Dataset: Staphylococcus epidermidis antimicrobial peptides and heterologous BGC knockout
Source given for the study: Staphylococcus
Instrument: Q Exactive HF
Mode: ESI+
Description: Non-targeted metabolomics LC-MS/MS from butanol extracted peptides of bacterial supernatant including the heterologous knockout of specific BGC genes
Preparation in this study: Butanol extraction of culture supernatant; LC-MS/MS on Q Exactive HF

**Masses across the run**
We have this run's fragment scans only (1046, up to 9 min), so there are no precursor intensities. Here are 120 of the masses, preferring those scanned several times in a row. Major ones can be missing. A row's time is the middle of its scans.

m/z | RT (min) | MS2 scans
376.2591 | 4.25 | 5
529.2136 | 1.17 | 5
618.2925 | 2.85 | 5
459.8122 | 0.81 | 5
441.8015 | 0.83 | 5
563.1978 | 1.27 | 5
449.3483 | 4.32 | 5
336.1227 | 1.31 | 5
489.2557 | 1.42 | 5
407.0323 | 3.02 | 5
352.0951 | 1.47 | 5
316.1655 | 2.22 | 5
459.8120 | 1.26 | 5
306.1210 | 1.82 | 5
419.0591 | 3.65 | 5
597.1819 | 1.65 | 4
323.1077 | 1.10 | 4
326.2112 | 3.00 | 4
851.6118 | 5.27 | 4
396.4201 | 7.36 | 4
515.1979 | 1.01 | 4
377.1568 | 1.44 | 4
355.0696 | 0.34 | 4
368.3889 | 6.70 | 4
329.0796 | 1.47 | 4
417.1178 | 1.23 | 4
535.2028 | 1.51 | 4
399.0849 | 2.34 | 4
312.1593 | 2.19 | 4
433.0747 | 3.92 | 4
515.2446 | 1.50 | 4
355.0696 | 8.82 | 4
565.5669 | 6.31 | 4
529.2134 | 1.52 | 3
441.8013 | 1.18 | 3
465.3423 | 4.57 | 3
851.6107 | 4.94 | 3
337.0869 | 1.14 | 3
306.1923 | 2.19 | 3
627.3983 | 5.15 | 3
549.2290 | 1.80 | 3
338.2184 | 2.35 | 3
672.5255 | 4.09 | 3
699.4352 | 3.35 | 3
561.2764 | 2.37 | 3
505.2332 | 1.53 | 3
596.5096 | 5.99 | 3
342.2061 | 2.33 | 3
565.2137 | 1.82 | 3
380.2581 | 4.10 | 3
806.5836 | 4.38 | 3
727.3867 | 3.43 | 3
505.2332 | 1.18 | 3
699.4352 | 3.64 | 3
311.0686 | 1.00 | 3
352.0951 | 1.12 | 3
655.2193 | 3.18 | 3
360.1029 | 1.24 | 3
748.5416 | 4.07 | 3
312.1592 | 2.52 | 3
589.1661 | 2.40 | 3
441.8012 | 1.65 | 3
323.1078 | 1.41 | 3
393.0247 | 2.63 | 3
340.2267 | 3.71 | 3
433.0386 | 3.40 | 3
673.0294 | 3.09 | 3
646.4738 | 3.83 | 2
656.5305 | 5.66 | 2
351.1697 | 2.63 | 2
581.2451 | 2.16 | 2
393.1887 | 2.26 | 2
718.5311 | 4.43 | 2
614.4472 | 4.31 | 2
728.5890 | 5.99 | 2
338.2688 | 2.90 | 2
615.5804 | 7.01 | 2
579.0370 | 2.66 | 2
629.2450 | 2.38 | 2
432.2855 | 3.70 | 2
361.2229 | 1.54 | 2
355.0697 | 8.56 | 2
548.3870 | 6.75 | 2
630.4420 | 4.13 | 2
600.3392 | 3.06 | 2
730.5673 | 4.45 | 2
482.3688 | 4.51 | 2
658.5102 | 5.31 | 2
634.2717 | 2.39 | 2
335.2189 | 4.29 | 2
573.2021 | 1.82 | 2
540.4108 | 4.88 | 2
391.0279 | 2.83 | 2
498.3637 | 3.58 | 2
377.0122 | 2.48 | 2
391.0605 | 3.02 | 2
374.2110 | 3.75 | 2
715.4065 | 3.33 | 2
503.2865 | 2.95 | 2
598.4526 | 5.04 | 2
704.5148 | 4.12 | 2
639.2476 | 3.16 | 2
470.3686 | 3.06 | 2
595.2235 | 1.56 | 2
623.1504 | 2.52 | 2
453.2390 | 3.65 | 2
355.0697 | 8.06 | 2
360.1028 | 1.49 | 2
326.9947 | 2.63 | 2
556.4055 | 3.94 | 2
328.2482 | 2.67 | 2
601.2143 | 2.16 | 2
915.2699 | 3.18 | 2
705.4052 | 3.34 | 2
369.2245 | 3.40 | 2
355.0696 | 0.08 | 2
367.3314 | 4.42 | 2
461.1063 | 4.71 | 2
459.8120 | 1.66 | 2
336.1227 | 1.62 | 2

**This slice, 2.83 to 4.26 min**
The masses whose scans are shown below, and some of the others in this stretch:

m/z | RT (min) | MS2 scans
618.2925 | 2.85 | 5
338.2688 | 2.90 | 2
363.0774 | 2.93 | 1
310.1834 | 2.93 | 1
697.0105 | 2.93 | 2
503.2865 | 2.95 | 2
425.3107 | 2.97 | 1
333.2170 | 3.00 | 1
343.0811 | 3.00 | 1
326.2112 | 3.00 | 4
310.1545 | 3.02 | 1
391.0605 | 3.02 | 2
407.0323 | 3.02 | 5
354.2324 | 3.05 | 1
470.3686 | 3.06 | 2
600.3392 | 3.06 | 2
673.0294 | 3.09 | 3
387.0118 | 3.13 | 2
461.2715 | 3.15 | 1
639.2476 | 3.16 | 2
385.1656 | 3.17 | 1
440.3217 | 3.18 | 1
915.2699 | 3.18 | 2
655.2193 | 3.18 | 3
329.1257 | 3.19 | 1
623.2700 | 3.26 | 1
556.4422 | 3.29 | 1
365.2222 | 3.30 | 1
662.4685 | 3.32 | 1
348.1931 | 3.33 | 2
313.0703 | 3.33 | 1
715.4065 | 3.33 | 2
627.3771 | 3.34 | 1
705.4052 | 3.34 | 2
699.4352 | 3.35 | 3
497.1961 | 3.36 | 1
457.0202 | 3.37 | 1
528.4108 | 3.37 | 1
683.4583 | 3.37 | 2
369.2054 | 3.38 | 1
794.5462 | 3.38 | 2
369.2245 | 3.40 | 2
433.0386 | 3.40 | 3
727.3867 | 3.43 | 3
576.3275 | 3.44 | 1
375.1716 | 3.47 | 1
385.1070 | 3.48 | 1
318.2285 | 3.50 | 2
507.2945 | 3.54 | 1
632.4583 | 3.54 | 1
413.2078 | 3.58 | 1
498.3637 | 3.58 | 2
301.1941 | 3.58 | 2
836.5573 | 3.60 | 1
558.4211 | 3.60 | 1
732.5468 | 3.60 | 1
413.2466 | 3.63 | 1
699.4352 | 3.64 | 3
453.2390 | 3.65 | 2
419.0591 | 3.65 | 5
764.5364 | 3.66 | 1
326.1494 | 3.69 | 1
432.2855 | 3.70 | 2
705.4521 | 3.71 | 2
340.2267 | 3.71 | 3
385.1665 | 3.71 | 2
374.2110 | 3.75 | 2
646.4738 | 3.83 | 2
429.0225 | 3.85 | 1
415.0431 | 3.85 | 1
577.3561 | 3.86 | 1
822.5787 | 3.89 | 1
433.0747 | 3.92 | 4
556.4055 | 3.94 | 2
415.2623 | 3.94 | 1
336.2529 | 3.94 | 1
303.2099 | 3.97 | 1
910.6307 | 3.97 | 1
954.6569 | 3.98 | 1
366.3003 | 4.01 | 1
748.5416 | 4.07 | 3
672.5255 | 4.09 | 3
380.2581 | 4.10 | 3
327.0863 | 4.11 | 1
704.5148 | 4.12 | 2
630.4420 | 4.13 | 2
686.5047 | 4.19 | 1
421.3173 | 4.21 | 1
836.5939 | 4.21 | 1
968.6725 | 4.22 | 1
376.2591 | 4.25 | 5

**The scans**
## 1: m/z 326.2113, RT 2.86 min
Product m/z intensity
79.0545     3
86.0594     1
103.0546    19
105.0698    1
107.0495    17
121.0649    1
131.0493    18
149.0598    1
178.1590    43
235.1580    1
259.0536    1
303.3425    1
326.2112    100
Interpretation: Ion formula C21H28NO2+; adduct and structure open. Class: Phenylpropanoic acids.
Peak formulas, by exact mass: 79.0545 = C6H7+ | 103.0546 = C8H7+ | 107.0495 = C7H7O+ | 131.0493 = C9H7O+ | 178.1590 = C12H20N+ | 326.2112 = C21H28NO2+ precursor

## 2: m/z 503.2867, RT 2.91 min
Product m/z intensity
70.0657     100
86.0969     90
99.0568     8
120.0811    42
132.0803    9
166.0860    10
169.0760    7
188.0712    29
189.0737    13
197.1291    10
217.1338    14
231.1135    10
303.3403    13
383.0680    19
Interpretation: Ion formula probably C26H39N4O6+. The call may need more than this one scan.
Peak formulas, by exact mass: 70.0657 = C4H8N+ | 86.0969 = C5H12N+ | 120.0811 = C8H10N+ | 132.0803 = C9H10N+ | 166.0860 = C9H12NO2+ | 169.0760 = C11H9N2+ | 188.0712 = C11H10NO2+ | 197.1291 = C10H17N2O2+ | 217.1338 = C13H17N2O+ | 231.1135 = C13H15N2O2+

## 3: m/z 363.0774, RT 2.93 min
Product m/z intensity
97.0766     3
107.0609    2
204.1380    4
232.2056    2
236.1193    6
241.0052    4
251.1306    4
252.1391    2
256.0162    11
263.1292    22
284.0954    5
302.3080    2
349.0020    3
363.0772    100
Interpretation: Low-mass fragments fit 107.0609 C6H7N2+, 97.0766 C5H9N2+.

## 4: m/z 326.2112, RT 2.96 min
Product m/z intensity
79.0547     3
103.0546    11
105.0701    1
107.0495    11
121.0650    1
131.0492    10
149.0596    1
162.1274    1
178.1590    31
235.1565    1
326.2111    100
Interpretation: Ion formula C21H28NO2+; adduct and structure open.
Peak formulas, by exact mass: 79.0547 = C6H7+ | 103.0546 = C8H7+ | 105.0701 = C8H9+ | 107.0495 = C7H7O+ | 131.0492 = C9H7O+ | 178.1590 = C12H20N+ | 326.2111 = C21H28NO2+ precursor

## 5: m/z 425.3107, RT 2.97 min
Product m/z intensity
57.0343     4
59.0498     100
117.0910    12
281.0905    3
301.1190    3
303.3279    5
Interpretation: C21H44O8, seen as [M+H]+; assigned to PPG (7), CC(O)COC(C)COC(C)COC(C)COC(C)COC(C)COC(C)CO. Class: Organooxygen compounds.
Ranked candidates for C21H44O8 [M+H]+: PPG (7), CC(O)COC(C)COC(C)COC(C)COC(C)COC(C)COC(C)CO: 0.96 | other: 0.04
Peak formulas, by exact mass: 57.0343 = C3H5O+ | 59.0498 = C3H7O+ | 117.0910 = C6H13O2+

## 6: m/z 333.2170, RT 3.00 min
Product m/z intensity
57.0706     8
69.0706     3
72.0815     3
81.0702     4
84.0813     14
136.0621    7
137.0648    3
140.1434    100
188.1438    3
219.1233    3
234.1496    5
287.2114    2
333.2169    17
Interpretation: Ion C19H29N2O3+, likely [M+H]+ of C19H28N2O3; structure open. Class: Carboxylic acids and derivatives.
Peak formulas, by exact mass: 57.0706 = C4H9+ | 84.0813 = C5H10N+ | 140.1434 = C9H18N+ | 234.1496 = C14H20NO2+ (loss of C5H9NO) | 333.2169 = C19H29N2O3+ precursor

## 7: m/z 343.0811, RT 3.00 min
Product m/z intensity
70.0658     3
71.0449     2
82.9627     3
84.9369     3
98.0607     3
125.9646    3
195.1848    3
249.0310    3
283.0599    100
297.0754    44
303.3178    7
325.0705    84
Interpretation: Ion C18H15O7+, likely [M+H]+ of C18H14O7; structure open.

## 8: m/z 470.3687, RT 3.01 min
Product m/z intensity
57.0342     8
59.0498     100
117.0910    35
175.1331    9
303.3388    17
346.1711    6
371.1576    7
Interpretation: Ion C23H52NO8+, likely [M+NH4]+ of C23H48O8; structure open. Class: Organooxygen compounds.
Ranked candidates for C23H48O8 [M+NH4]+: CCOCC(C)OCC(C)OCC(C)OCC(C)OCC(C)OCC(C)OCC(C)O: 0.19 | CCOC(C)COC(C)COC(C)COC(C)COC(C)COC(C)COC(C)CO: 0.18 | other: 0.63
Peak formulas, by exact mass: 57.0342 = C3H5O+ | 59.0498 = C3H7O+ | 117.0910 = C6H13O2+ | 175.1331 = C9H19O3+

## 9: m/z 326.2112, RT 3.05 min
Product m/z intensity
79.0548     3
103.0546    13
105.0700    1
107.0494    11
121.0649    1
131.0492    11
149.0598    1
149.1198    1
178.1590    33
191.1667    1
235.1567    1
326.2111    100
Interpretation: Ion formula C21H28NO2+; adduct and structure open. Class: Phenylpropanoic acids.
Peak formulas, by exact mass: 79.0548 = C6H7+ | 103.0546 = C8H7+ | 107.0494 = C7H7O+ | 131.0492 = C9H7O+ | 178.1590 = C12H20N+ | 326.2111 = C21H28NO2+ precursor

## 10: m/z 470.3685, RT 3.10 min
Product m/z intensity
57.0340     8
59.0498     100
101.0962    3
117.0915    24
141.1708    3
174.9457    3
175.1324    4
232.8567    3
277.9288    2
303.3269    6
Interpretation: Ion C23H52NO8+, likely [M+NH4]+ of C23H48O8; structure open. Class: Organooxygen compounds.
Ranked candidates for C23H48O8 [M+NH4]+: CCOCC(C)OCC(C)OCC(C)OCC(C)OCC(C)OCC(C)OCC(C)O: 0.19 | CCOC(C)COC(C)COC(C)COC(C)COC(C)COC(C)COC(C)CO: 0.18 | other: 0.63
Peak formulas, by exact mass: 57.0340 = C3H5O+ | 59.0498 = C3H7O+ | 117.0915 = C6H13O2+

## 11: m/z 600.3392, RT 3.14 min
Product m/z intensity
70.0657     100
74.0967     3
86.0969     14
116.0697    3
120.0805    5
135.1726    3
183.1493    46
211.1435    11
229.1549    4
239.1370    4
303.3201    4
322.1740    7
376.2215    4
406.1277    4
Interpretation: Ion C31H46N5O7+, likely [M+H]+ of C31H45N5O7; structure open.
Peak formulas, by exact mass: 70.0657 = C4H8N+ | 86.0969 = C5H12N+ | 120.0805 = C8H10N+ | 183.1493 = C10H19N2O+ | 211.1435 = C9H17N5O+•

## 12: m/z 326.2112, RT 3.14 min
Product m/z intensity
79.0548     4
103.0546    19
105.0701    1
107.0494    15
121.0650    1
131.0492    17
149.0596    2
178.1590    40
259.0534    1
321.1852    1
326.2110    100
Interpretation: Ion formula C21H28NO2+; adduct and structure open. Class: Phenylpropanoic acids.
Peak formulas, by exact mass: 79.0548 = C6H7+ | 103.0546 = C8H7+ | 107.0494 = C7H7O+ | 131.0492 = C9H7O+ | 149.0596 = C9H9O2+ | 178.1590 = C12H20N+ | 326.2110 = C21H28NO2+ precursor

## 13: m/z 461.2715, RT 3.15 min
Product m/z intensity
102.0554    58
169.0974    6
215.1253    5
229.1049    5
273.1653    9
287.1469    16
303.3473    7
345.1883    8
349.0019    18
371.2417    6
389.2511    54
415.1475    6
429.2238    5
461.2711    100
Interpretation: Low-mass fragments fit 169.0974 C8H13N2O2+, 102.0554 C4H8NO2+.

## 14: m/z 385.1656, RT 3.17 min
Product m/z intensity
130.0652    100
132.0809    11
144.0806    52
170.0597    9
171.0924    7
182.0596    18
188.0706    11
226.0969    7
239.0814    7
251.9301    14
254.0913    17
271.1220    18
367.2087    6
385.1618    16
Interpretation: Ion C23H21N4O2+, likely [M+H]+ of C23H20N4O2; structure open. Class: Indoles and derivatives.
Ranked candidates for C23H20N4O2 [M+H]+: O=C1NC(Cc2c[nH]c3ccccc23)C(=O)N2Cc3[nH]c4ccccc4c3CC12: 0.43 | O=C1NC(Cc2cc3ccccc3[nH]2)C(=O)N2Cc3[nH]c4ccccc4c3CC12: 0.10 | other: 0.47
Peak formulas, by exact mass: 130.0652 = C9H8N+ | 132.0809 = C9H10N+ | 144.0806 = C10H10N+ | 170.0597 = C11H8NO+ | 171.0924 = C11H11N2+ | 188.0706 = C11H10NO2+ | 239.0814 = C14H11N2O2+

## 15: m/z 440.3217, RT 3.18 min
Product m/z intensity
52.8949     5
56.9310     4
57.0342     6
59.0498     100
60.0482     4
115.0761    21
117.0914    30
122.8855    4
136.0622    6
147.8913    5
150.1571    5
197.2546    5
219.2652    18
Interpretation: Ion formula probably C21H46NO8+.
Peak formulas, by exact mass: 57.0342 = C3H5O+ | 59.0498 = C3H7O+ | 115.0761 = C6H11O2+ | 117.0914 = C6H13O2+

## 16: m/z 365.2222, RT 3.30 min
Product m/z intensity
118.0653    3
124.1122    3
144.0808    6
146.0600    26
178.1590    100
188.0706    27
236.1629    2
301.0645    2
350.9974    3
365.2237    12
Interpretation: Ion formula C23H29N2O2+; adduct and structure open.
Peak formulas, by exact mass: 144.0808 = C10H10N+ | 146.0600 = C9H8NO+ | 178.1590 = C12H20N+ | 188.0706 = C11H10NO2+ | 365.2237 = C23H29N2O2+ precursor

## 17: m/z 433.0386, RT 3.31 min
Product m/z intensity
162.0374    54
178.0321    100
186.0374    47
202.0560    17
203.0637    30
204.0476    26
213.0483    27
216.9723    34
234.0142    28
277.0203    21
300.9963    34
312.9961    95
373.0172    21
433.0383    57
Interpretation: Ion C17H19Cl2N2O5S+, likely [M+H]+ of C17H18Cl2N2O5S; structure open.
Ranked candidates for C17H18Cl2N2O5S [M+H]+: CC(=O)OCC(NC(=O)C(Cl)Cl)C(OC(C)=O)c1ccc2nc(C)sc2c1 (in silico): 0.16 | other: 0.84
Peak formulas, by exact mass: 162.0374 = C9H8NS+ | 178.0321 = C9H8NOS+ | 186.0374 = C11H8NS+ | 202.0560 = C11H10N2S+• | 204.0476 = C11H10NOS+ | 213.0483 = C12H9N2S+ | 216.9723 = C8H6ClO3S+ | 234.0142 = C12H9ClNS+ | 277.0203 = C13H10ClN2OS+ | 300.9963 = C12H11Cl2N2OS+ | 312.9961 = C16H8ClNO2S+• | 433.0383 = C17H19Cl2N2O5S+ precursor

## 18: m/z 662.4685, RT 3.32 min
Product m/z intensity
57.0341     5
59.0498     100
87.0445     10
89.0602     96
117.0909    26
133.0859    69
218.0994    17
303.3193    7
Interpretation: Ion C31H68NO13+, likely [M+NH4]+ of C31H64O13; structure open. Class: Organooxygen compounds.
Ranked candidates for C31H64O13 [M+NH4]+: CC(CO)OCC(C)OCC(C)OCC(C)OCC(C)OCC(C)OCC(C)OCCOCCOCCOCCOCCO (in silico): 0.17 | other: 0.83
Peak formulas, by exact mass: 57.0341 = C3H5O+ | 59.0498 = C3H7O+ | 87.0445 = C4H7O2+ | 89.0602 = C4H9O2+ | 117.0909 = C6H13O2+ | 133.0859 = C6H13O3+

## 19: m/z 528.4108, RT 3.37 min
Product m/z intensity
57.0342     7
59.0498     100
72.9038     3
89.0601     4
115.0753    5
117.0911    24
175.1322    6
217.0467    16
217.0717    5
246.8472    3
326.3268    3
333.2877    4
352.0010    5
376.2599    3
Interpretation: Ion C26H58NO9+, likely [M+NH4]+ of C26H54O9; structure open. Class: Organooxygen compounds.
Ranked candidates for C26H54O9 [M+NH4]+: CCOC(C)COC(C)COC(C)COC(C)COC(C)COC(C)COC(C)COC(C)CO: 0.35 | CCOCC(C)OCC(C)OCC(C)OCC(C)OCC(C)OCC(C)OCC(C)OCC(C)O: 0.19 | other: 0.46
Peak formulas, by exact mass: 57.0342 = C3H5O+ | 59.0498 = C3H7O+ | 89.0601 = C4H9O2+ | 115.0753 = C6H11O2+ | 117.0911 = C6H13O2+ | 217.0717 = C9H13O6+

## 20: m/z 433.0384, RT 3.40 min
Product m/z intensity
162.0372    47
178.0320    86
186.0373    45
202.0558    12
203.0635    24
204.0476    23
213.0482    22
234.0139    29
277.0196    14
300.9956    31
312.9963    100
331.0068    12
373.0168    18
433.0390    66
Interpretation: Ion C17H19Cl2N2O5S+, likely [M+H]+ of C17H18Cl2N2O5S; structure open.
Ranked candidates for C17H18Cl2N2O5S [M+H]+: CC(=O)OCC(NC(=O)C(Cl)Cl)C(OC(C)=O)c1ccc2nc(C)sc2c1 (in silico): 0.16 | other: 0.84
Peak formulas, by exact mass: 162.0372 = C9H8NS+ | 178.0320 = C9H8NOS+ | 186.0373 = C11H8NS+ | 204.0476 = C11H10NOS+ | 213.0482 = C12H9N2S+ | 234.0139 = C12H9ClNS+ | 312.9963 = C13H11Cl2N2OS+ | 331.0068 = C16H10ClNO3S+• | 433.0390 = C17H19Cl2N2O5S+ precursor

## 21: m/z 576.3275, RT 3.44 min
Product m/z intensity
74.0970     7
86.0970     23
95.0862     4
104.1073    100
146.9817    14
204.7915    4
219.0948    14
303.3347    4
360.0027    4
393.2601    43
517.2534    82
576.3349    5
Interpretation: Ion C26H52NNaO9P+, likely [M+Na]+ of C26H52NO9P; structure open. Class: Glycerophospholipids.
Ranked candidates for C26H52NO9P [M+Na]+: CC(=O)OC(COCCCCCCCCCCCCCCCC(=O)O)COP(=O)([O-])OCC[N+](C)(C)C: 0.06 | other: 0.94
Peak formulas, by exact mass: 74.0970 = C4H12N+ | 86.0970 = C5H12N+ | 104.1073 = C5H14NO+ | 146.9817 = C2H5NaO4P+ | 576.3349 = C26H52NNaO9P+ precursor

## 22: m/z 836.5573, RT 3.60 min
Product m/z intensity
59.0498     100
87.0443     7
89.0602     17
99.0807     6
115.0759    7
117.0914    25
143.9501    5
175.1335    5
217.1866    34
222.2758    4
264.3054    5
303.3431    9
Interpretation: Low-mass fragments fit 117.0914 C6H13O2+, 115.0759 C6H11O2+, 99.0807 C6H11O+, 89.0602 C4H9O2+, 87.0443 C4H7O2+, 59.0498 C3H7O+.

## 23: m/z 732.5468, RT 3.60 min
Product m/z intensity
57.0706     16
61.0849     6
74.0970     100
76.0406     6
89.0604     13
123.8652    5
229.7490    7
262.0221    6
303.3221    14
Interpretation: Low-mass fragments fit 89.0604 C4H9O2+, 74.0970 C4H12N+.

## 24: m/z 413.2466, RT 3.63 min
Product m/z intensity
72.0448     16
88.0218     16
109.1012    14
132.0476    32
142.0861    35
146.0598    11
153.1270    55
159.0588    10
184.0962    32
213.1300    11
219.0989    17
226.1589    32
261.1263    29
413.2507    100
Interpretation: Low-mass fragments fit 109.1012 C8H13+, 72.0448 C3H6NO+.

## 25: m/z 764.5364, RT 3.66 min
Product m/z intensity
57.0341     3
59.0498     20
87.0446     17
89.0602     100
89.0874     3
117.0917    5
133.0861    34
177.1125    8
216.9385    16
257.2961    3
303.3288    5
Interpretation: Ion formula probably C36H78NO15+. Class: Organooxygen compounds.
Ranked candidates for C36H74O15 [M+NH4]+: CCCCCCCCOCCOCCOCCOCCOCCOCCOCCOCCOCCOCCOCCOCCOCCOCCO: 0.43 | other: 0.57
Peak formulas, by exact mass: 59.0498 = C3H7O+ | 87.0446 = C4H7O2+ | 89.0602 = C4H9O2+ | 117.0917 = C6H13O2+ | 133.0861 = C6H13O3+ | 177.1125 = C8H17O4+

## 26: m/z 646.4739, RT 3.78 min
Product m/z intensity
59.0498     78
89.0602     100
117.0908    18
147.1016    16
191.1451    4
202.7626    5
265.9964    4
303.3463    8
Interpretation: Ion C31H68NO12+, likely [M+NH4]+ of C31H64O12; structure open.
Peak formulas, by exact mass: 59.0498 = C3H7O+ | 89.0602 = C4H9O2+ | 117.0908 = C6H13O2+ | 147.1016 = C7H15O3+

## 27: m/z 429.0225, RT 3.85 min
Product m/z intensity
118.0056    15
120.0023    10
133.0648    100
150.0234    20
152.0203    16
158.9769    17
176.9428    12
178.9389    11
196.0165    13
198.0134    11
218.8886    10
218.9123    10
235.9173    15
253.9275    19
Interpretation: Low-mass fragments fit 133.0648 C9H9O+.

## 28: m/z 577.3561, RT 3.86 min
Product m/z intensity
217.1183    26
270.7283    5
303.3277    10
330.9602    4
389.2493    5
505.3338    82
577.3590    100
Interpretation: Ion formula C27H54NaO11+; adduct and structure open. Another ion of the same compound would help confirm this.

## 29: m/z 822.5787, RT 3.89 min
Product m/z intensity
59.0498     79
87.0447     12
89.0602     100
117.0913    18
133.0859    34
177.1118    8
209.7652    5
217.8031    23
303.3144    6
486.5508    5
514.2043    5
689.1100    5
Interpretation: Low-mass fragments fit 133.0859 C6H13O3+, 117.0913 C6H13O2+, 89.0602 C4H9O2+, 87.0447 C4H7O2+.

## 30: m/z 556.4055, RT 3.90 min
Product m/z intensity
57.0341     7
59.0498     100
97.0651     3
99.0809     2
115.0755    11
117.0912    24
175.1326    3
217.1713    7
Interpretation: Ion C27H58NO10+, likely [M+NH4]+ of C27H54O10; structure open. Class: Organooxygen compounds.
Ranked candidates for C27H54O10 [M+NH4]+: CC(O)COC(C)COC(C)COC(C)COC(C)COC(C)COC(C)COC(C)COCC1CO1 (in silico): 0.11 | CC(CO)OCC(C)OCC(C)OCC(C)OCC(C)OCC(C)OCC(C)OCC(C)OCC1CO1 (in silico): 0.03 | other: 0.86
Peak formulas, by exact mass: 57.0341 = C3H5O+ | 59.0498 = C3H7O+ | 115.0755 = C6H11O2+ | 117.0912 = C6H13O2+

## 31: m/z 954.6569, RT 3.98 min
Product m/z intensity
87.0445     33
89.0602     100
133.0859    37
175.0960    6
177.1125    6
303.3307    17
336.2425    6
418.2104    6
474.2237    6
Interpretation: Low-mass fragments fit 133.0859 C6H13O3+, 89.0602 C4H9O2+, 87.0445 C4H7O2+.

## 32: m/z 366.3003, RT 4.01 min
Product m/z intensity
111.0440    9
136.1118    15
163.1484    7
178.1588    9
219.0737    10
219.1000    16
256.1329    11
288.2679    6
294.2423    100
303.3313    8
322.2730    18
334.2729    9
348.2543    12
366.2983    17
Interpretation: Ion formula probably C22H40NO3+.

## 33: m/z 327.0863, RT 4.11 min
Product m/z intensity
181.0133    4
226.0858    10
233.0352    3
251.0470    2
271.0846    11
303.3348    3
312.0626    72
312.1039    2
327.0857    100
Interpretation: Ion formula probably C18H15O6+. The call may need more than this one scan.

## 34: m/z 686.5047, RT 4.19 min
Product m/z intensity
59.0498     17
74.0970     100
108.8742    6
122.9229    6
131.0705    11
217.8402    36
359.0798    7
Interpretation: Ion formula probably C34H72NO12+. Another ion of the same compound would help confirm this.
Peak formulas, by exact mass: 59.0498 = C3H7O+ | 74.0970 = C4H12N+ | 131.0705 = C6H11O3+

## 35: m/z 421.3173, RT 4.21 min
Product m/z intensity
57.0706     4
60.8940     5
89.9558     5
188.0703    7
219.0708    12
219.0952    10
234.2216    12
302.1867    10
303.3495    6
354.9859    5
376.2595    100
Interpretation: Candidate ion formulas, none certain: C23H41N4O3+, score 0.21. Losses from the precursor: C2H7N to 376.2595.

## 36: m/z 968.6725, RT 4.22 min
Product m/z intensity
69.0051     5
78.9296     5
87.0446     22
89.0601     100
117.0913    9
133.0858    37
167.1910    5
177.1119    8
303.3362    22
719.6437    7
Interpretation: Ion C46H98NO19+, likely [M+NH4]+ of C46H94O19; structure open.
Peak formulas, by exact mass: 87.0446 = C4H7O2+ | 89.0601 = C4H9O2+ | 117.0913 = C6H13O2+ | 133.0858 = C6H13O3+ | 177.1119 = C8H17O4+

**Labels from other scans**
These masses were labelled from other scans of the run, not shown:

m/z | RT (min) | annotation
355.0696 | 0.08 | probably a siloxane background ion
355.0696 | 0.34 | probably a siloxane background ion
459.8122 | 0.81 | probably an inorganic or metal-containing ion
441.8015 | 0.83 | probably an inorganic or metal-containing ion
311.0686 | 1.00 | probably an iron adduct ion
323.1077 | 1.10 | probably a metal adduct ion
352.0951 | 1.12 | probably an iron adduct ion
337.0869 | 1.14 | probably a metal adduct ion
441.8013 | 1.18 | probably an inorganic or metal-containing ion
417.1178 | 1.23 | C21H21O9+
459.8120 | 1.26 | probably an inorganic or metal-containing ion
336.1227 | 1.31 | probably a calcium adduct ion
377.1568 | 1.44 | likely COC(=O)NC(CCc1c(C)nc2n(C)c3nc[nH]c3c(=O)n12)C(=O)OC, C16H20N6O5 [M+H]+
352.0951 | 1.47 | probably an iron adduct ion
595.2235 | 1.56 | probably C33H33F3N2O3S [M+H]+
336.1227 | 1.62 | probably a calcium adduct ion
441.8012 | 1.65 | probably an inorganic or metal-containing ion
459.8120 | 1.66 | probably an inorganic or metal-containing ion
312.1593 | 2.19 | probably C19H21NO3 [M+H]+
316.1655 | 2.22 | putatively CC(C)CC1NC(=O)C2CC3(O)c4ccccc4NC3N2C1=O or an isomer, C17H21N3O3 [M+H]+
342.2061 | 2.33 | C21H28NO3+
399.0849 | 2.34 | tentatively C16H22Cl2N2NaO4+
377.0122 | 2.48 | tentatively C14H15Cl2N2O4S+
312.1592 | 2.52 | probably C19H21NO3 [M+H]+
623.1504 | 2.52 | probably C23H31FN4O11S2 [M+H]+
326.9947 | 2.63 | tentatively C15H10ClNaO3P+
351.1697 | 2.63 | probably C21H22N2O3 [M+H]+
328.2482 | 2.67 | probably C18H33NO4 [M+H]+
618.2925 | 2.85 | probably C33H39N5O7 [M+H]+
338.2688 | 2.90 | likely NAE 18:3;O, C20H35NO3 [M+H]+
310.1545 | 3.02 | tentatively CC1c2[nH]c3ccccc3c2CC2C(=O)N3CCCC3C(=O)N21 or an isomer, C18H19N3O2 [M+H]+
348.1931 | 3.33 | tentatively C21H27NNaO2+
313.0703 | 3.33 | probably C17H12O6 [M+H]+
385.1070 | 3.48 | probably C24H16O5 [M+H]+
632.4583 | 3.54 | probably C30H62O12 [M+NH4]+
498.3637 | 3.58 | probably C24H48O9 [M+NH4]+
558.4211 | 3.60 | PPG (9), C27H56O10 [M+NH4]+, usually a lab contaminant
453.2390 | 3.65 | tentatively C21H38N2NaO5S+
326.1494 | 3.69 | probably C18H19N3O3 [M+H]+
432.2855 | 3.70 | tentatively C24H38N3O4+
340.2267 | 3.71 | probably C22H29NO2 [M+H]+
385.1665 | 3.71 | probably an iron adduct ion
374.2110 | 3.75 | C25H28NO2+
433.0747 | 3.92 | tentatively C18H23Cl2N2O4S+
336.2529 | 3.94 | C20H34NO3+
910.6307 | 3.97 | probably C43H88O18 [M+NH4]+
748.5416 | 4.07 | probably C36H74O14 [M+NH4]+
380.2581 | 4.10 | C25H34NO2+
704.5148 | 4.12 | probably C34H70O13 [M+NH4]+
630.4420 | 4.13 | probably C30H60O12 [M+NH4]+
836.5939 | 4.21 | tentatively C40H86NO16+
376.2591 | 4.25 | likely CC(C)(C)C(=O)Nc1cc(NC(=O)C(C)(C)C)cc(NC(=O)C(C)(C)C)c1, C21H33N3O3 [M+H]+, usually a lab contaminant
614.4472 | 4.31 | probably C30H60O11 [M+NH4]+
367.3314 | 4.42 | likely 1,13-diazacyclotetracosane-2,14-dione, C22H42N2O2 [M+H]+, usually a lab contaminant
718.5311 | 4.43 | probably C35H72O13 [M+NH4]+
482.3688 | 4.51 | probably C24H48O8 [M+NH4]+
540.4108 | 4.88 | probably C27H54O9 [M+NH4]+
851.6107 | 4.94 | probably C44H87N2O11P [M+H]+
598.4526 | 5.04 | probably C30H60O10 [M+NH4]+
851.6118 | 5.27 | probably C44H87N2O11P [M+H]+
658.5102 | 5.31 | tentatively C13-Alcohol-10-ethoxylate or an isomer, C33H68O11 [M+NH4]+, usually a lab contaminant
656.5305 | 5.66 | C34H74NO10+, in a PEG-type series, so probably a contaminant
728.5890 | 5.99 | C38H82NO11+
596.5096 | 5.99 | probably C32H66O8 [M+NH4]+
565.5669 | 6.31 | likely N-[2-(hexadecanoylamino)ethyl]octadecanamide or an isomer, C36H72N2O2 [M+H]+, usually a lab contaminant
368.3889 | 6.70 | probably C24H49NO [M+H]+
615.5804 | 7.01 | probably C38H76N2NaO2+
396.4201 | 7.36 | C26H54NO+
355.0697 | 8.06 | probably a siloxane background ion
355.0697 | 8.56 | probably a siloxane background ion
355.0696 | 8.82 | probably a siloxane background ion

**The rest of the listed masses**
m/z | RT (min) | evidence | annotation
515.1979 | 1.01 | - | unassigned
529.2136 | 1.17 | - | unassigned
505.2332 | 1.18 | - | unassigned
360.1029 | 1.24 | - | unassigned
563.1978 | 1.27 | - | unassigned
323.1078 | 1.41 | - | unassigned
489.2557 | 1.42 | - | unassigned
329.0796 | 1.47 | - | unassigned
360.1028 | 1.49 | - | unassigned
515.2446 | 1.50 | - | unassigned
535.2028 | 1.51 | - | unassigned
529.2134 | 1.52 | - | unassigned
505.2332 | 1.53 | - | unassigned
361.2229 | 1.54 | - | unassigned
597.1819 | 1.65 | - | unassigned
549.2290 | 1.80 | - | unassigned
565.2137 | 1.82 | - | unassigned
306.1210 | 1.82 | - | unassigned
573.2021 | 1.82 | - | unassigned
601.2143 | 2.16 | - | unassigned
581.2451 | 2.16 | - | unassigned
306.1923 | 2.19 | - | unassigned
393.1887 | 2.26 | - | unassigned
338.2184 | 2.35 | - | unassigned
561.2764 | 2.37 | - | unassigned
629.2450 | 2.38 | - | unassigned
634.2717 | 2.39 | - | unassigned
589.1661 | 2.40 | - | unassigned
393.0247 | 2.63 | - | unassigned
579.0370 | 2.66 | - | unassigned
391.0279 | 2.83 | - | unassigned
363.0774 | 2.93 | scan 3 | unassigned
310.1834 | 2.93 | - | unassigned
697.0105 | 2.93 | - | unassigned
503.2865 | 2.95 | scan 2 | tentatively C26H39N4O6+
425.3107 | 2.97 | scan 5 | PPG (7), C21H44O8 [M+H]+, usually a lab contaminant
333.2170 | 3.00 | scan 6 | probably C19H28N2O3 [M+H]+
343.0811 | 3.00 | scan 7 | probably C18H14O7 [M+H]+
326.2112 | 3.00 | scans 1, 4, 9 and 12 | C21H28NO2+
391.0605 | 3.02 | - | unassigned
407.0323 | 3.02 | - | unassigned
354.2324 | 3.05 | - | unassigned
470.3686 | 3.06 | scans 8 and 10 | probably C23H48O8 [M+NH4]+
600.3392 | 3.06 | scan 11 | probably C31H45N5O7 [M+H]+
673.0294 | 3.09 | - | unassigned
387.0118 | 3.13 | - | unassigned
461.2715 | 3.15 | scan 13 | unassigned
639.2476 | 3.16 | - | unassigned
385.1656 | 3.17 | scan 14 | probably C23H20N4O2 [M+H]+
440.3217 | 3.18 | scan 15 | tentatively C21H46NO8+
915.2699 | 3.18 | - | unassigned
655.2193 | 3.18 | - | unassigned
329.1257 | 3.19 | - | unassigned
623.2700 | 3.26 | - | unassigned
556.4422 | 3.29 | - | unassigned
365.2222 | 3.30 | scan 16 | C23H29N2O2+
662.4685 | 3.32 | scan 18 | probably C31H64O13 [M+NH4]+
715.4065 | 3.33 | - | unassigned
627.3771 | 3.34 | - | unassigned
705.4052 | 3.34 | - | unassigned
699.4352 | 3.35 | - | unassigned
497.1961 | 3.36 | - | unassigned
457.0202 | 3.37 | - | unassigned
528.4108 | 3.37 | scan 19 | probably C26H54O9 [M+NH4]+
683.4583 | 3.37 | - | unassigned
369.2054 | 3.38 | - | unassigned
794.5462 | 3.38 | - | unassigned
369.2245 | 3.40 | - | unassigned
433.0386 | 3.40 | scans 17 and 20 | probably C17H18Cl2N2O5S [M+H]+
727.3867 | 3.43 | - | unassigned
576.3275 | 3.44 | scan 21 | probably C26H52NO9P [M+Na]+
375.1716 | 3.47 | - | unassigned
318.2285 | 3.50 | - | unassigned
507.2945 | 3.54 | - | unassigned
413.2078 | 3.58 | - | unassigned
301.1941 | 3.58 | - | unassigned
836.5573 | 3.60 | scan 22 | unassigned
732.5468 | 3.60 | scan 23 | unassigned
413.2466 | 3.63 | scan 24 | unassigned
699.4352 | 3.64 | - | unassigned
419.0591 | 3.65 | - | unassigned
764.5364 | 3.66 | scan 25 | tentatively C36H78NO15+
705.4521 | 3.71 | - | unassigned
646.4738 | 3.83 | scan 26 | probably C31H64O12 [M+NH4]+
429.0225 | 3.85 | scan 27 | unassigned
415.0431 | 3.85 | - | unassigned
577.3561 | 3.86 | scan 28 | probably C27H54NaO11+
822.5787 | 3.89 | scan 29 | unassigned
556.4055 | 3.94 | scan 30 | probably C27H54O10 [M+NH4]+
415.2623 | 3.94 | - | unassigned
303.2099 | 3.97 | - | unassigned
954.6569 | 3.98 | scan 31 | unassigned
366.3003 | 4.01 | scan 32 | tentatively C22H40NO3+
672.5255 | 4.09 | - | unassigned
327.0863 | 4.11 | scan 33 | tentatively C18H15O6+
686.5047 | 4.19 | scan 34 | tentatively C34H72NO12+
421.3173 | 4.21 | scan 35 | unassigned
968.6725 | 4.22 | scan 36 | probably C46H94O19 [M+NH4]+
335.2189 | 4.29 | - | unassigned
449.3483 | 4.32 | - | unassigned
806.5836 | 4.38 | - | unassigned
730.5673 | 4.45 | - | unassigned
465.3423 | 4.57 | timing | probably [M+H]+ of the molecule that gives 482.3688 (C24H48O8)
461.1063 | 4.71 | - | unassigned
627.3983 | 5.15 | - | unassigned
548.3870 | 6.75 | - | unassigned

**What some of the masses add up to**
- At 4.51 min, 2 masses probably come from one molecule, C24H48O8: 482.3688 [M+NH4]+ and 465.3423 [M+H]+.